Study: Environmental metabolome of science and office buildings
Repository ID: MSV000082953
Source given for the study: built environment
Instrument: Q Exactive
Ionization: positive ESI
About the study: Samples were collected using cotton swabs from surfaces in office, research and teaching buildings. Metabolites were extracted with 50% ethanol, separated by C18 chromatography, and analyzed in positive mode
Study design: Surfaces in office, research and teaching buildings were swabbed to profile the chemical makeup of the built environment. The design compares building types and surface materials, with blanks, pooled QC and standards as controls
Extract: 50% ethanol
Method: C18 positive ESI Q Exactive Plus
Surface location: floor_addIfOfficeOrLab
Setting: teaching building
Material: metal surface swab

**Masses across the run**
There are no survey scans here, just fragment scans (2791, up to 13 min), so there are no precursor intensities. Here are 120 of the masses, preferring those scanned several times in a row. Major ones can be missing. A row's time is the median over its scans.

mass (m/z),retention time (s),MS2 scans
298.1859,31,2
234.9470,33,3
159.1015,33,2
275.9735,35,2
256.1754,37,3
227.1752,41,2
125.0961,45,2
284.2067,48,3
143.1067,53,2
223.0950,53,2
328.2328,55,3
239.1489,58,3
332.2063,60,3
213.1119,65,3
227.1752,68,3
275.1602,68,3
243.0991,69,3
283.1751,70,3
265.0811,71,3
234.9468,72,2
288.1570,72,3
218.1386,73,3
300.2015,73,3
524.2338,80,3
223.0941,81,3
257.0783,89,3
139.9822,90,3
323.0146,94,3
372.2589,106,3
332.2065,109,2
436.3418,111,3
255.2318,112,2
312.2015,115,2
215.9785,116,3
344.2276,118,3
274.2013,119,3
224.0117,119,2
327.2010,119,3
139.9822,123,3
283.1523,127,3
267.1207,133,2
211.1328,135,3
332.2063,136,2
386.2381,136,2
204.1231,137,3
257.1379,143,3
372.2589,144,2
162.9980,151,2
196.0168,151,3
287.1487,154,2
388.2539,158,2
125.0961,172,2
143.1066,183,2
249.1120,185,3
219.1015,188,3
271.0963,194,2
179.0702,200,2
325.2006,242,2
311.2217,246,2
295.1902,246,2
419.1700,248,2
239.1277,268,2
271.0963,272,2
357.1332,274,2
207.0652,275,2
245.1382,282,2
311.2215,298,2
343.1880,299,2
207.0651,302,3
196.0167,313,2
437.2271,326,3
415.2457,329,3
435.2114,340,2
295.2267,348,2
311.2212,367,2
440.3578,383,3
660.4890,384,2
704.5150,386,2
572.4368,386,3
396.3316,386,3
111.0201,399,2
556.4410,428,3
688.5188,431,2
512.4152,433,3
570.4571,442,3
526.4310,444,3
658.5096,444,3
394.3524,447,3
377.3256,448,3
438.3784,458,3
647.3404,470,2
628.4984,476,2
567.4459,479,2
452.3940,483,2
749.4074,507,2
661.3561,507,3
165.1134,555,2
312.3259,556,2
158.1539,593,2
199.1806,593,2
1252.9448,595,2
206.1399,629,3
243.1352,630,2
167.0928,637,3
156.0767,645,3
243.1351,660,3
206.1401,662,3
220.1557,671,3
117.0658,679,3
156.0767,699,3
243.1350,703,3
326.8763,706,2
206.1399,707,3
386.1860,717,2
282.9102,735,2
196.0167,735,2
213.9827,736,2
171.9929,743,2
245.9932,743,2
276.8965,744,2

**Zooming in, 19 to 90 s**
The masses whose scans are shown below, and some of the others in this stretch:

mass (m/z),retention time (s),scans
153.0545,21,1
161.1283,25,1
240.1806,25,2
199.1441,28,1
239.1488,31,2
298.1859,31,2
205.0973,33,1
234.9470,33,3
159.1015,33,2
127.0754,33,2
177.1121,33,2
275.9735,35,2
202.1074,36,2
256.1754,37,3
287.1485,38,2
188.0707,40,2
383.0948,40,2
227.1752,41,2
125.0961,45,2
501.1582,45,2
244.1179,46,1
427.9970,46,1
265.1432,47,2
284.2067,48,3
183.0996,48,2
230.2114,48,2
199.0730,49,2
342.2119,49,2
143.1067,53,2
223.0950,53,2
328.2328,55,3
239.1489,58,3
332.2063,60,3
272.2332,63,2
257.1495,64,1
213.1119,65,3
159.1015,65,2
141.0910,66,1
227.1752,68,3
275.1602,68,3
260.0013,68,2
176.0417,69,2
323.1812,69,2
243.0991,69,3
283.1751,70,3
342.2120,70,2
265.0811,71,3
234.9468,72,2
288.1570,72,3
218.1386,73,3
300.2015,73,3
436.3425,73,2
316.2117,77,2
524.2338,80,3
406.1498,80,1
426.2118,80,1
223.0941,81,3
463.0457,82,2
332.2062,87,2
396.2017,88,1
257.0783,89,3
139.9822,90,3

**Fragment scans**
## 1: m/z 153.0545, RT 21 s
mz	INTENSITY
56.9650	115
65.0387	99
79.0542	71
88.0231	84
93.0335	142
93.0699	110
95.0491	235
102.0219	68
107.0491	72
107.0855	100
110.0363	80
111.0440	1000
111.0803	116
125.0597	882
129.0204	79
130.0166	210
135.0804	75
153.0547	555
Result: Likely formula C8H8O3 ([M+H]+, ion C8H9O3+).
Peak assignments:
153.0547 = C8H9O3+ (precursor)
125.0597 = C7H9O2+ loss of CO
111.0440 = C6H7O2+ loss of C2H2O
107.0491 = C7H7O+ loss of CH2O2
95.0491 = C6H7O+ loss of C2H2O2
93.0335 = C6H5O+ loss of C2H4O2
79.0542 = C6H7+ loss of C2H2O3
65.0387 = C5H5+ loss of C3H4O3

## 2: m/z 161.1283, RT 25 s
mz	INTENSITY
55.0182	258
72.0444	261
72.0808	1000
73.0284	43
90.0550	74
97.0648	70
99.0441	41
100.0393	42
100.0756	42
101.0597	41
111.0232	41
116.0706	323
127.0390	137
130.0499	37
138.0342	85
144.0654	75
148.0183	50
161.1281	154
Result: Composition C7H17N2O2+; not identified further.
Peak assignments:
161.1281 = C7H17N2O2+ (precursor)
116.0706 = C5H10NO2+ loss of C2H7N
101.0597 = C5H9O2+ loss of C2H8N2
100.0756 = C5H10NO+ loss of C2H7NO
97.0648 = C6H9O+
90.0550 = C3H8NO2+ loss of C4H9N
73.0284 = C3H5O2+ loss of C4H12N2
72.0808 = C4H10N+ loss of C3H7NO2
72.0444 = C3H6NO+ loss of C4H11NO
55.0182 = C3H3O+

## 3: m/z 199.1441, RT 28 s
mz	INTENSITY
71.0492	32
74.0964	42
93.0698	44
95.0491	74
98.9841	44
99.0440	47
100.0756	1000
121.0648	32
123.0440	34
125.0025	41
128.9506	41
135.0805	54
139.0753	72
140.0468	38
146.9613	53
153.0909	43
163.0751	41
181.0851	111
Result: Composition C10H19N2O2+; not identified further.
Peak assignments:
153.0909 = C9H13O2+ loss of CH6N2
139.0753 = C8H11O2+ loss of C2H8N2
135.0805 = C9H11O+
100.0756 = C5H10NO+ loss of C5H9NO
99.0440 = C5H7O2+
95.0491 = C6H7O+
93.0698 = C7H9+
74.0964 = C4H12N+

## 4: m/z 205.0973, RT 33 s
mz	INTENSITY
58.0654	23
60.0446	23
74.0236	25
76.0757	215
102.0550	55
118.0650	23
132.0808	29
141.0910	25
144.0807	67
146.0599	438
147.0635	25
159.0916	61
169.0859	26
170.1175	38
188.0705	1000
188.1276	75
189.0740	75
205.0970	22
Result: Likely formula C11H12N2O2 ([M+H]+, ion C11H13N2O2+).
Possible structures for C11H12N2O2 [M+H]+ (probability):
Tryptophan, NC(Cc1c[nH]c2ccccc12)C(=O)O (0.42)
2-(1H-indol-3-ylmethylamino)acetic acid, O=C(O)CNCc1c[nH]c2ccccc12 (0.05)
not listed (0.53)
Peak assignments:
205.0970 = C11H13N2O2+ (precursor)
188.0705 = C11H10NO2+ loss of NH3
159.0916 = C10H11N2+ loss of CH2O2
146.0599 = C9H8NO+ loss of C2H5NO
144.0807 = C10H10N+ loss of CH3NO2
102.0550 = C4H8NO2+

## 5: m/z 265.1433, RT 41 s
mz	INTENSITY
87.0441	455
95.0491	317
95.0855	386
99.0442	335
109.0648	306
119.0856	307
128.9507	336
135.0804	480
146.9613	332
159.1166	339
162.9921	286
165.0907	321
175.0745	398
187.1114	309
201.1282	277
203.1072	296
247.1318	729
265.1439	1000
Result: Composition C15H21O4+; not identified further.
Peak assignments:
265.1439 = C15H21O4+ (precursor)
247.1318 = C15H19O3+ loss of H2O
203.1072 = C13H15O2+ loss of C2H6O2
201.1282 = C14H17O+ loss of CH2O2 + H2O
187.1114 = C13H15O+ loss of C2H6O3
175.0745 = C11H11O2+ loss of C4H10O2
165.0907 = C10H13O2+
159.1166 = C12H15+
135.0804 = C9H11O+
119.0856 = C9H11+
109.0648 = C7H9O+
99.0442 = C5H7O2+
95.0855 = C7H11+
95.0491 = C6H7O+
87.0441 = C4H7O2+

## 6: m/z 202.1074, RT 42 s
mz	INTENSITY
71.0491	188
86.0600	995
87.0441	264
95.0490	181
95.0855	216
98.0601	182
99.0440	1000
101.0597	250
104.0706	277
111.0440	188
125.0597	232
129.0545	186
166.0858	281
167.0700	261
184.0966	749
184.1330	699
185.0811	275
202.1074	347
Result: Composition C9H16NO4+; not identified further.
Peak assignments:
202.1074 = C9H16NO4+ (precursor)
185.0811 = C9H13O4+ loss of NH3
184.0966 = C9H14NO3+ loss of H2O
167.0700 = C9H11O3+ loss of H2O + NH3
166.0858 = C9H12NO2+ loss of 2 H2O
129.0545 = C6H9O3+ loss of C3H7NO
125.0597 = C7H9O2+ loss of C2H7NO2
111.0440 = C6H7O2+ loss of C3H9NO2
104.0706 = C4H10NO2+ loss of C5H6O2
101.0597 = C5H9O2+
99.0440 = C5H7O2+
98.0601 = C5H8NO+
95.0855 = C7H11+
95.0490 = C6H7O+
87.0441 = C4H7O2+
86.0600 = C4H8NO+
71.0491 = C4H7O+

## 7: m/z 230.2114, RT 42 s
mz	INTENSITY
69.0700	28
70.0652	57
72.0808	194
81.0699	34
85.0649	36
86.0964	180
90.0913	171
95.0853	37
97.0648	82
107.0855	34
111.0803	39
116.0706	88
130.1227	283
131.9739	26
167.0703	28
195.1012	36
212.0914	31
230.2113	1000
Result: Composition C13H28NO2+; not identified further.
Peak assignments:
230.2113 = C13H28NO2+ (precursor)
130.1227 = C7H16NO+
116.0706 = C5H10NO2+
111.0803 = C7H11O+
107.0855 = C8H11+
97.0648 = C6H9O+
95.0853 = C7H11+
90.0913 = C4H12NO+
86.0964 = C5H12N+
85.0649 = C5H9O+
81.0699 = C6H9+
72.0808 = C4H10N+
70.0652 = C4H8N+
69.0700 = C5H9+

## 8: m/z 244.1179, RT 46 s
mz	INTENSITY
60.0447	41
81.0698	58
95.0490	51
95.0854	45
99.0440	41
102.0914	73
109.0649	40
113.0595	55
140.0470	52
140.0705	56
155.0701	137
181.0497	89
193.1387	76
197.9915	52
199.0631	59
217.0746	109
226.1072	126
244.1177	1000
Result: Composition C11H18NO5+; not identified further.
Peak assignments:
244.1177 = C11H18NO5+ (precursor)
226.1072 = C11H16NO4+ loss of H2O
181.0497 = C9H9O4+
155.0701 = C8H11O3+ loss of C3H7NO2
140.0705 = C7H10NO2+
140.0470 = C7H8O3+•
113.0595 = C6H9O2+
109.0649 = C7H9O+
102.0914 = C5H12NO+
99.0440 = C5H7O2+
95.0854 = C7H11+
95.0490 = C6H7O+
81.0698 = C6H9+
60.0447 = C2H6NO+

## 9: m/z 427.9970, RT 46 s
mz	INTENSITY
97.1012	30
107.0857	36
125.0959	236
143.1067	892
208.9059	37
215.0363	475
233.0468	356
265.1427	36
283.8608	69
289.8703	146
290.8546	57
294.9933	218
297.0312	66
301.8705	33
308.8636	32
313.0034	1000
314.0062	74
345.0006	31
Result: Fragments with one fitting formula: 143.1067 C8H15O2+, 125.0959 C8H13O+.

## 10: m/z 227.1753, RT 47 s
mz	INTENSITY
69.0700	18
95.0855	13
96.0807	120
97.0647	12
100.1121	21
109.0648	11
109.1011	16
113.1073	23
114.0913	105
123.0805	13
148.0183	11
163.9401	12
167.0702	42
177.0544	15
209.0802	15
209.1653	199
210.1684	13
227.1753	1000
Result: Composition C12H23N2O2+; not identified further.
Peak assignments:
227.1753 = C12H23N2O2+ (precursor)
209.1653 = C12H21N2O+ loss of H2O
123.0805 = C8H11O+
114.0913 = C6H12NO+
113.1073 = C6H13N2+
109.1011 = C8H13+
109.0648 = C7H9O+
100.1121 = C6H14N+
97.0647 = C6H9O+
96.0807 = C6H10N+
95.0855 = C7H11+
69.0700 = C5H9+

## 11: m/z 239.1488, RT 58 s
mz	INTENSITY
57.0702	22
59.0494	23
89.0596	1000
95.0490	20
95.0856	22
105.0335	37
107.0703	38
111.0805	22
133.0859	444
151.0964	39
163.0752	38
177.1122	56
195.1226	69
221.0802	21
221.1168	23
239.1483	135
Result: Composition C10H23O6+; not identified further. May be an in-source fragment.
Peak assignments:
239.1483 = C10H23O6+ (precursor)
195.1226 = C8H19O5+ loss of C2H4O
177.1122 = C8H17O4+ loss of C2H6O2
133.0859 = C6H13O3+
89.0596 = C4H9O2+

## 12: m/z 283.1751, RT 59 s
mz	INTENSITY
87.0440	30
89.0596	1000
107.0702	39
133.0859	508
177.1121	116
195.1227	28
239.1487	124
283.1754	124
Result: [M+H]+, C12H26O7, OCCOCCOCCOCCOCCOCCO, Hexaethylene glycol [level 2] A positional isomer or stereoisomer could give the same spectrum.
Peak assignments:
283.1754 = C12H27O7+ (precursor)
239.1487 = C10H23O6+ loss of C2H4O
195.1227 = C8H19O5+ loss of C4H8O2
177.1121 = C8H17O4+
133.0859 = C6H13O3+
89.0596 = C4H9O2+
87.0440 = C4H7O2+

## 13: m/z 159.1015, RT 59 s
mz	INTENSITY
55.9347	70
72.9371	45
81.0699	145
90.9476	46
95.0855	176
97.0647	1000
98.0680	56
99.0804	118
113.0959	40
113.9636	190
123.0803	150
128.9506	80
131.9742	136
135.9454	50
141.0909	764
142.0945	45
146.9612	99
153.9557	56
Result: Likely formula C8H14O3 ([M+H]+, ion C8H15O3+).
Peak assignments:
141.0909 = C8H13O2+ loss of H2O
123.0803 = C8H11O+ loss of 2 H2O
113.0959 = C7H13O+ loss of CH2O2
99.0804 = C6H11O+ loss of C2H4O2
97.0647 = C6H9O+ loss of C2H6O2
95.0855 = C7H11+ loss of CH2O2 + H2O
81.0699 = C6H9+ loss of C2H6O3

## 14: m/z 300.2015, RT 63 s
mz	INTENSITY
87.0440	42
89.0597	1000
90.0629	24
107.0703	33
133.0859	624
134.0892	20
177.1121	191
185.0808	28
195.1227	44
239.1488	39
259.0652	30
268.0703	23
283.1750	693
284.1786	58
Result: Comes out with scan 12, and together they fit one molecule, C12H26O7, as [M+H]+ there and [M+NH4]+ here. [M+NH4]+ of C12H26O7: Hexaethylene glycol, OCCOCCOCCOCCOCCOCCO.
Possible structures for C12H26O7 [M+NH4]+ (probability):
Hexaethylene glycol, OCCOCCOCCOCCOCCOCCO (0.94)
not listed (0.06)
Peak assignments:
283.1750 = C12H27O7+ loss of NH3
195.1227 = C8H19O5+
133.0859 = C6H13O3+
89.0597 = C4H9O2+
87.0440 = C4H7O2+

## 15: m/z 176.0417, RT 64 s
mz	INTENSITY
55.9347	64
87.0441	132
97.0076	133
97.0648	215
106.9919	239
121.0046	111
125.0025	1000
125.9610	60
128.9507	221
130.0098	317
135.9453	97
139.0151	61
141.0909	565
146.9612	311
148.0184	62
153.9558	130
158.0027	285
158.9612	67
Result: Not annotated.

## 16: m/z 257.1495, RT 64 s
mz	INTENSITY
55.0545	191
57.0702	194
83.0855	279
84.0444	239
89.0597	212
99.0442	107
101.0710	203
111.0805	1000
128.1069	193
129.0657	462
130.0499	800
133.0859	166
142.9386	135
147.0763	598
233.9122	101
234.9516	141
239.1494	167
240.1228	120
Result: Composition C12H21N2O4+; not identified further.
Peak assignments:
240.1228 = C12H18NO4+ loss of NH3
147.0763 = C5H11N2O3+
133.0859 = C6H13O3+
130.0499 = C5H8NO3+
129.0657 = C5H9N2O2+
128.1069 = C7H14NO+
111.0805 = C7H11O+
101.0710 = C4H9N2O+
99.0442 = C5H7O2+
89.0597 = C4H9O2+
84.0444 = C4H6NO+
83.0855 = C6H11+
57.0702 = C4H9+
55.0545 = C4H7+

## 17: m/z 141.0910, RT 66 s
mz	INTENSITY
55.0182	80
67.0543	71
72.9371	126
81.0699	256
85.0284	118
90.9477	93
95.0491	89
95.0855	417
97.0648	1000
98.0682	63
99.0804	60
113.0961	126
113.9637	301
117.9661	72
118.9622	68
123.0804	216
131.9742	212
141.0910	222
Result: Elutes with scan 13, and the two masses fit one molecule, C8H14O3, as [M+H]+ there and [M+H-H2O]+ here. That would make the ion C8H13O2+.
Possible structures (probability):
3-(oxan-2-yl)propanoic acid, O=C(O)CCC1CCCCO1 as [M+H-H2O]+ (0.16)
Dimedone, CC1(C)CC(=O)CC(=O)C1 as [M+H]+ (0.10)
5-(1-hydroxy-2-methylpropyl)oxolan-2-one, CC(C)C(O)C1CCC(=O)O1 as [M+H-H2O]+ (0.06)
not listed (0.68)
Peak assignments:
141.0910 = C8H13O2+ (precursor)
123.0804 = C8H11O+ loss of H2O
113.0961 = C7H13O+ loss of CO
99.0804 = C6H11O+ loss of C2H2O
97.0648 = C6H9O+ loss of C2H4O
95.0855 = C7H11+ loss of CH2O2
95.0491 = C6H7O+ loss of C2H6O
85.0284 = C4H5O2+ loss of C4H8
81.0699 = C6H9+ loss of C2H4O2
67.0543 = C5H7+ loss of C3H6O2
55.0182 = C3H3O+ loss of C5H10O

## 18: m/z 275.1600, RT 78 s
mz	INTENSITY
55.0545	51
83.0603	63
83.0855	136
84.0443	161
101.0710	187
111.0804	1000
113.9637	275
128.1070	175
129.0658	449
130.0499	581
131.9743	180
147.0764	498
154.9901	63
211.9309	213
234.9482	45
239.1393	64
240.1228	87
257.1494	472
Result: Likely formula C12H22N2O5 ([M+H]+, ion C12H23N2O5+). Likely class: Carboxylic acids and derivatives.
Possible structures for C12H22N2O5 [M+H]+ (probability):
N(2)-(3-hydroxy-3-methylhexanoyl)-glutamine, CCCC(C)(O)CC(=O)NC(CCC(N)=O)C(=O)O (0.10)
5-amino-2-(3-hydroxyheptanoylamino)-5-oxopentanoic acid, CCCCC(O)CC(=O)NC(CCC(N)=O)C(=O)O (in silico) (0.03)
not listed (0.87)
Peak assignments:
257.1494 = C12H21N2O4+ loss of H2O
240.1228 = C12H18NO4+ loss of H2O + NH3
239.1393 = C12H19N2O3+ loss of 2 H2O
147.0764 = C5H11N2O3+
130.0499 = C5H8NO3+
129.0658 = C5H9N2O2+
128.1070 = C7H14NO+
111.0804 = C7H11O+
101.0710 = C4H9N2O+
84.0443 = C4H6NO+
83.0855 = C6H11+
83.0603 = C4H7N2+
55.0545 = C4H7+

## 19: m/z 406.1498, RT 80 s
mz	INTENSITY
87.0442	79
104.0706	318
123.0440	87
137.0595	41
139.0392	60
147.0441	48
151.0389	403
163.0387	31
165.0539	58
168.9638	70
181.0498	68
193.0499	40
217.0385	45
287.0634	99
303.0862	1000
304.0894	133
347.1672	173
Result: Likely formula C20H23NO8 ([M+H]+, ion C20H24NO8+).
Possible structures for C20H23NO8 [M+H]+ (probability):
O=C(O)CCCNCc1c(O)cc(O)c2c1OC(c1ccc(O)c(O)c1)C(O)C2 (in silico) (0.20)
not listed (0.80)
Peak assignments:
303.0862 = C16H15O6+
193.0499 = C10H9O4+
181.0498 = C9H9O4+
165.0539 = C9H9O3+
151.0389 = C8H7O3+
147.0441 = C9H7O2+
139.0392 = C7H7O3+
137.0595 = C8H9O2+
123.0440 = C7H7O2+
104.0706 = C4H10NO2+
87.0442 = C4H7O2+

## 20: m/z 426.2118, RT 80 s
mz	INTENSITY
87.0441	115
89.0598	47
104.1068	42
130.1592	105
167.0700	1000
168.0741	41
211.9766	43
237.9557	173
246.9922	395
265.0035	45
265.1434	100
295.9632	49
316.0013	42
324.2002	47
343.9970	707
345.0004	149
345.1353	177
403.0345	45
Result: Fragments with one fitting formula: 130.1592 C8H20N+, 87.0441 C4H7O2+.

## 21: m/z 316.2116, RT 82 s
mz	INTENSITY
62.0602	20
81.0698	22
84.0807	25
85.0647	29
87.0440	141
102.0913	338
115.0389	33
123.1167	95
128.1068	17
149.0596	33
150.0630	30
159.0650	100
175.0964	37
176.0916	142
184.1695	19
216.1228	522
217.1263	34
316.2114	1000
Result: Likely formula C16H29NO5 ([M+H]+, ion C16H30NO5+).
Possible structures for C16H29NO5 [M+H]+ (probability):
COC(=O)CCC(=O)OCCN1C(C)(C)CC(O)CC1(C)C (0.49)
C=C(CC(=O)OC)OOCCN1C(C)(C)CC(O)CC1(C)C (0.06)
COC(=O)CCC(=O)OCCN1C(C)(C)CCC(O)C1(C)C (0.03)
not listed (0.42)
Peak assignments:
316.2114 = C16H30NO5+ (precursor)
216.1228 = C10H18NO4+
176.0916 = C7H14NO4+
175.0964 = C8H15O4+
159.0650 = C7H11O4+
149.0596 = C9H9O2+
123.1167 = C9H15+
115.0389 = C5H7O3+
102.0913 = C5H12NO+
87.0440 = C4H7O2+
85.0647 = C5H9O+
84.0807 = C5H10N+
81.0698 = C6H9+

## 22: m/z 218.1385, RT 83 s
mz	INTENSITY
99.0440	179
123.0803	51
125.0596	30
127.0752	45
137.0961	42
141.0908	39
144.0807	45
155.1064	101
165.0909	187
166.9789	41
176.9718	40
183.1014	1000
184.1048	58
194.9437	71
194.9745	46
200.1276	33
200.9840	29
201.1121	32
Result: Composition C10H20NO4+; not identified further.
Peak assignments:
183.1014 = C10H15O3+ loss of H2O + NH3
165.0909 = C10H13O2+ loss of 2 H2O + NH3
155.1064 = C9H15O2+ loss of CH5NO2
137.0961 = C9H13O+
127.0752 = C7H11O2+ loss of C3H9NO2
123.0803 = C8H11O+
99.0440 = C5H7O2+

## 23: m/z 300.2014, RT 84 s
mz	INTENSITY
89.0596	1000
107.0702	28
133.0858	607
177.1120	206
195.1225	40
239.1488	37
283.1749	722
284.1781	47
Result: This mass peaks at the same time as that of scan 12, and the two masses fit one molecule, C12H26O7, as [M+H]+ there and [M+NH4]+ here. [M+NH4]+ of C12H26O7: Hexaethylene glycol, OCCOCCOCCOCCOCCOCCO. Likely class: Organooxygen compounds.
Possible structures for C12H26O7 [M+NH4]+ (probability):
Hexaethylene glycol, OCCOCCOCCOCCOCCOCCO (0.94)
not listed (0.06)
Peak assignments:
283.1749 = C12H27O7+ loss of NH3
195.1225 = C8H19O5+
133.0858 = C6H13O3+
89.0596 = C4H9O2+

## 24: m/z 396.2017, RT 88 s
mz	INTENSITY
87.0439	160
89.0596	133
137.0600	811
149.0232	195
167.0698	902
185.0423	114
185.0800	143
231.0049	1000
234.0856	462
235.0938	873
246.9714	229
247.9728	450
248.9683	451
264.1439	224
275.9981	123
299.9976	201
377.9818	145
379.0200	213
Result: Tentative composition C20H30NO7+. The call may need more than this one scan. Some main peaks are unassigned, so the spectrum may be mixed.

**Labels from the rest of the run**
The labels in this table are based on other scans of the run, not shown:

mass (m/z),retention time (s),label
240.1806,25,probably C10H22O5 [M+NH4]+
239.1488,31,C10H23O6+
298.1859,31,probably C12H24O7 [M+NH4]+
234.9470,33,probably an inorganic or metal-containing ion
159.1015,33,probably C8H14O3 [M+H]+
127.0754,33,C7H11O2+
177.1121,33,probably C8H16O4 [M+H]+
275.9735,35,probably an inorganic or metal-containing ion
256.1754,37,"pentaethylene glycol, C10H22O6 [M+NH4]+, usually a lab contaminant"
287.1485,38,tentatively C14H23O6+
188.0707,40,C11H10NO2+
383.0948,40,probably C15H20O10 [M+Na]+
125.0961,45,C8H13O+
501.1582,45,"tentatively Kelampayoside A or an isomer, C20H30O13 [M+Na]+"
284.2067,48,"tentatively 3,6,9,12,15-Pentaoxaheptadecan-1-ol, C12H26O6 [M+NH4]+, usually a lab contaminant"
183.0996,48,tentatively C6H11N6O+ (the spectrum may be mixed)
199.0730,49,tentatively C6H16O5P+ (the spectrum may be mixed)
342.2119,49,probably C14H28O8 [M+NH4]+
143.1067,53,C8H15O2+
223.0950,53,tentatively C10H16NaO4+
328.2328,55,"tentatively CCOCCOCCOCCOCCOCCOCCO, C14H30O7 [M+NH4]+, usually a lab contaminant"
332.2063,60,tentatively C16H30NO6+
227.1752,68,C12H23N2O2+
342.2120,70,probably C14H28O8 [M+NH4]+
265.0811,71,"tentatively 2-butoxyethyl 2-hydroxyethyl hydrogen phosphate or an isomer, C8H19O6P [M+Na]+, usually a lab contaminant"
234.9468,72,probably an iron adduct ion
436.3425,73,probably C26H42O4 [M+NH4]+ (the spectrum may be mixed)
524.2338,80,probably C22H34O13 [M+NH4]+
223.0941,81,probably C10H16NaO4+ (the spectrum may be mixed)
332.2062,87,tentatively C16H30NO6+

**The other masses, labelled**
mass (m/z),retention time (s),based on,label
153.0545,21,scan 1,probably C8H8O3 [M+H]+
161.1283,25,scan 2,C7H17N2O2+
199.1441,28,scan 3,C10H19N2O2+
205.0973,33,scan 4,probably C11H12N2O2 [M+H]+
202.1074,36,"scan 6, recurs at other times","C9H16NO4+ (perhaps background, or a peak's tail)"
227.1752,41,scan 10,C12H23N2O2+
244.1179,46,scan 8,C11H18NO5+
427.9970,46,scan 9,not assigned
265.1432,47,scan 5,C15H21O4+
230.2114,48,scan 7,C13H28NO2+
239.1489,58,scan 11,C10H23O6+
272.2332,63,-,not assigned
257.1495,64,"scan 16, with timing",probably [M+H-H2O]+ of the molecule that gives 275.1602 (C12H22N2O5)
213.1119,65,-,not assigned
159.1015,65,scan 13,probably C8H14O3 [M+H]+
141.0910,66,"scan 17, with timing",probably [M+H-H2O]+ of the molecule that gives 159.1015 (C8H14O3)
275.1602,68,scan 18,probably C12H22N2O5 [M+H]+
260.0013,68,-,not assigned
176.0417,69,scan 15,not assigned
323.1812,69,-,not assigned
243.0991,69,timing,"probably [M+H]+ of the molecule that gives 265.0811 (C8H19O6P), usually a lab contaminant"
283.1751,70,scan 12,"putatively Hexaethylene glycol, C12H26O7 [M+H]+, usually a lab contaminant"
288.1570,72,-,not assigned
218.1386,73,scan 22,C10H20NO4+
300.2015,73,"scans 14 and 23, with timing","probably [M+NH4]+ of the molecule that gives 283.1751 (putatively Hexaethylene glycol), usually a lab contaminant"
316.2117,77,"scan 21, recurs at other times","probably C16H29NO5 [M+H]+ (perhaps background, or a peak's tail)"
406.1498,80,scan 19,probably C20H23NO8 [M+H]+
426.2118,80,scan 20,not assigned
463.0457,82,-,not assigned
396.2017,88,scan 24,tentatively C20H30NO7+ (the spectrum may be mixed)
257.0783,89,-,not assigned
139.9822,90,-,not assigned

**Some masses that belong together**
- At 65 s, 2 masses probably come from one molecule, C8H14O3: 159.1015 [M+H]+ and 141.0910 [M+H-H2O]+.
- At 68 s, 2 masses probably come from one molecule, C12H22N2O5: 275.1602 [M+H]+ and 257.1495 [M+H-H2O]+.
- At 70 s, 2 masses probably come from one molecule, putatively Hexaethylene glycol (C12H26O7), usually a lab contaminant: 283.1751 [M+H]+ and 300.2015 [M+NH4]+.
- At 71 s, 2 masses probably come from one molecule, tentatively 2-butoxyethyl 2-hydroxyethyl hydrogen phosphate or an isomer (C8H19O6P), usually a lab contaminant: 265.0811 [M+Na]+ and 243.0991 [M+H]+.